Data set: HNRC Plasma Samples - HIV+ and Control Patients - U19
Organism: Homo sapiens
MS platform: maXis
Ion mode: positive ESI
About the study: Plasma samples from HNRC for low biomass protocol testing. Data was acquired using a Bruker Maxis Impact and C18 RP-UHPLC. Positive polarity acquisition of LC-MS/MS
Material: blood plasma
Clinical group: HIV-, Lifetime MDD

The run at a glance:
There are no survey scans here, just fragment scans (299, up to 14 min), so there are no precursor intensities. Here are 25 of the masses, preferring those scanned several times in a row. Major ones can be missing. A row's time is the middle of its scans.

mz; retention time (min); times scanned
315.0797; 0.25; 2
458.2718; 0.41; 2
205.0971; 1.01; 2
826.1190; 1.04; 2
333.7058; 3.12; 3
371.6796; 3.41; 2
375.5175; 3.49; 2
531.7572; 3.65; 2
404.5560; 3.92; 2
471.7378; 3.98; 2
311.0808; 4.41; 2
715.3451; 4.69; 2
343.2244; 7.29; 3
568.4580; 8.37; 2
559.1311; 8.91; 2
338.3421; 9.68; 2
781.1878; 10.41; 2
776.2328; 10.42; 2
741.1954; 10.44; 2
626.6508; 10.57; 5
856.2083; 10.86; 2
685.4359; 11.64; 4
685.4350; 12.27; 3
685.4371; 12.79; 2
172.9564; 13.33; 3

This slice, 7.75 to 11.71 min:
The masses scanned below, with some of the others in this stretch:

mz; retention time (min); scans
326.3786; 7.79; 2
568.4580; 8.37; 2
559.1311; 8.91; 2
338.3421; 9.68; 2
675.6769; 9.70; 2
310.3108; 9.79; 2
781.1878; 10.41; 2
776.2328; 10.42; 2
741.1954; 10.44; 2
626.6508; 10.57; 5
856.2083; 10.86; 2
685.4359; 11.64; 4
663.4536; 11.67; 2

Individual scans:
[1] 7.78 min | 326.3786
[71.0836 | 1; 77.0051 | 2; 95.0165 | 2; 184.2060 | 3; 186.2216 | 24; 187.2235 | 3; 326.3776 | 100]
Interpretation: [M]+ of C22H48N: Didecyl-dimethylammonium, CCCCCCCCCC[N+](C)(C)CCCCCCCCCC, or an isomer much like it. Confidence 0.95. Class: Organonitrogen compounds.
Peak formulas, by exact mass: m/z 326.3776 C22H48N+ precursor; m/z 186.2216 C12H28N+; m/z 184.2060 C12H26N+

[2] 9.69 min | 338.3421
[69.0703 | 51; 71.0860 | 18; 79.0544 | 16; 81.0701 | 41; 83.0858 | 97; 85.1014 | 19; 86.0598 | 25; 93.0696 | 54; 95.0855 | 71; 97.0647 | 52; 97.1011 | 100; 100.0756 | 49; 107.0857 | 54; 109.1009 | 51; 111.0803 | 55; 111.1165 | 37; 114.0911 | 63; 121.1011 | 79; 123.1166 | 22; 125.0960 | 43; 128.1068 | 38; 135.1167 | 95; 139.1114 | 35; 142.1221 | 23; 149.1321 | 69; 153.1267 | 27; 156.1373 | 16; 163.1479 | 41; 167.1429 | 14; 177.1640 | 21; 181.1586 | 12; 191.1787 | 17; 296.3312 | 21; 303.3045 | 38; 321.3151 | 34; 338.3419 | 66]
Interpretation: Composition C22H44NO+; not identified further. Confidence 1.00. Class: Fatty Acyls.
Peak formulas, by exact mass: m/z 338.3419 C22H44NO+ precursor; m/z 321.3151 C22H41O+ (NH3 lost); m/z 303.3045 C22H39+ (H2O + NH3 lost); m/z 296.3312 C20H42N+ (C2H2O lost); m/z 181.1586 C12H21O+; m/z 177.1640 C13H21+; m/z 167.1429 C11H19O+; m/z 163.1479 C12H19+; m/z 156.1373 C9H18NO+; m/z 153.1267 C10H17O+; m/z 149.1321 C11H17+; m/z 142.1221 C8H16NO+; m/z 139.1114 C9H15O+; m/z 135.1167 C10H15+; m/z 128.1068 C7H14NO+; m/z 125.0960 C8H13O+; m/z 123.1166 C9H15+; m/z 121.1011 C9H13+; m/z 114.0911 C6H12NO+; m/z 111.1165 C8H15+; m/z 111.0803 C7H11O+; m/z 109.1009 C8H13+; m/z 107.0857 C8H11+; m/z 100.0756 C5H10NO+; m/z 97.1011 C7H13+; m/z 97.0647 C6H9O+; m/z 95.0855 C7H11+; m/z 93.0696 C7H9+; m/z 86.0598 C4H8NO+; m/z 85.1014 C6H13+; m/z 83.0858 C6H11+; m/z 81.0701 C6H9+; m/z 79.0544 C6H7+; m/z 71.0860 C5H11+; m/z 69.0703 C5H9+

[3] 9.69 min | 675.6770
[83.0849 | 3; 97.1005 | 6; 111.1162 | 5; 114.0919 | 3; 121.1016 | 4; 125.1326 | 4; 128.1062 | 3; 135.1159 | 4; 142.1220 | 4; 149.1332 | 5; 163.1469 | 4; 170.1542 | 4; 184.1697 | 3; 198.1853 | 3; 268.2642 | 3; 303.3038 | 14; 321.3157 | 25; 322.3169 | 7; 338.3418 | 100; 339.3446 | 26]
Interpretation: Composition C44H87N2O2+; not identified further. Confidence 1.00. Class: Fatty Acyls.
Peak formulas, by exact mass: m/z 338.3418 C22H44NO+; m/z 321.3157 C22H41O+; m/z 303.3038 C22H39+; m/z 149.1332 C11H17+; m/z 121.1016 C9H13+; m/z 111.1162 C8H15+; m/z 97.1005 C7H13+

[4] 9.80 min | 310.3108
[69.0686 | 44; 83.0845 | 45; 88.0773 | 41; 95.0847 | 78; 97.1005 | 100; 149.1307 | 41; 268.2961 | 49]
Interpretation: Composition C20H40NO+; not identified further. Confidence 0.96.
Peak formulas, by exact mass: m/z 97.1005 C7H13+; m/z 95.0847 C7H11+; m/z 83.0845 C6H11+

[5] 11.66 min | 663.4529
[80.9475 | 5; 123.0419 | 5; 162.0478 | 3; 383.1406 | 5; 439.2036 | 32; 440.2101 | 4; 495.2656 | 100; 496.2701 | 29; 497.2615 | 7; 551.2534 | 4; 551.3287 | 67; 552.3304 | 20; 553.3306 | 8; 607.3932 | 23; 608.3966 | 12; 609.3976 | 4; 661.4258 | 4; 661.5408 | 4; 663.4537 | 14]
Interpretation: [M+H]+ of Tris(2,4-di-tert-butylphenyl)phosphate (C42H63O4P); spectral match. CC(C)(C)c1ccc(OP(=O)(Oc2ccc(C(C)(C)C)cc2C(C)(C)C)Oc2ccc(C(C)(C)C)cc2C(C)(C)C)c(C(C)(C)C)c1.
Peak formulas, by exact mass: m/z 663.4537 C42H64O4P+ precursor; m/z 608.3966 C38H57O4P+•; m/z 551.3287 C34H48O4P+; m/z 495.2656 C30H40O4P+; m/z 439.2036 C26H32O4P+; m/z 383.1406 C22H24O4P+

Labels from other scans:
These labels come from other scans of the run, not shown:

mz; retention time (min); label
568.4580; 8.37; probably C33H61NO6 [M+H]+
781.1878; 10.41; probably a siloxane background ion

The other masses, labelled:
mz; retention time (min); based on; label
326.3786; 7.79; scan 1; Didecyl-dimethylammonium or an isomer, C22H48N [M]+, usually a lab contaminant
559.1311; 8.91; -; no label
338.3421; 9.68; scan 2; C22H44NO+
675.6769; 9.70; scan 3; C44H87N2O2+
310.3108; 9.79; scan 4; C20H40NO+
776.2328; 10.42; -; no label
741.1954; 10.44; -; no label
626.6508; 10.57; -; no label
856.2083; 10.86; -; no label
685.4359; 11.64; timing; probably [M+Na]+ of the molecule that gives 663.4536 (putatively Tris(2,4-di-tert-butylphenyl)phosphate), usually a lab contaminant
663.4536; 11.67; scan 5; putatively Tris(2,4-di-tert-butylphenyl)phosphate, C42H63O4P [M+H]+, usually a lab contaminant

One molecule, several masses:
- At 11.67 min, 2 masses probably come from one molecule, putatively Tris(2,4-di-tert-butylphenyl)phosphate (C42H63O4P), usually a lab contaminant: 663.4536 [M+H]+ and 685.4359 [M+Na]+.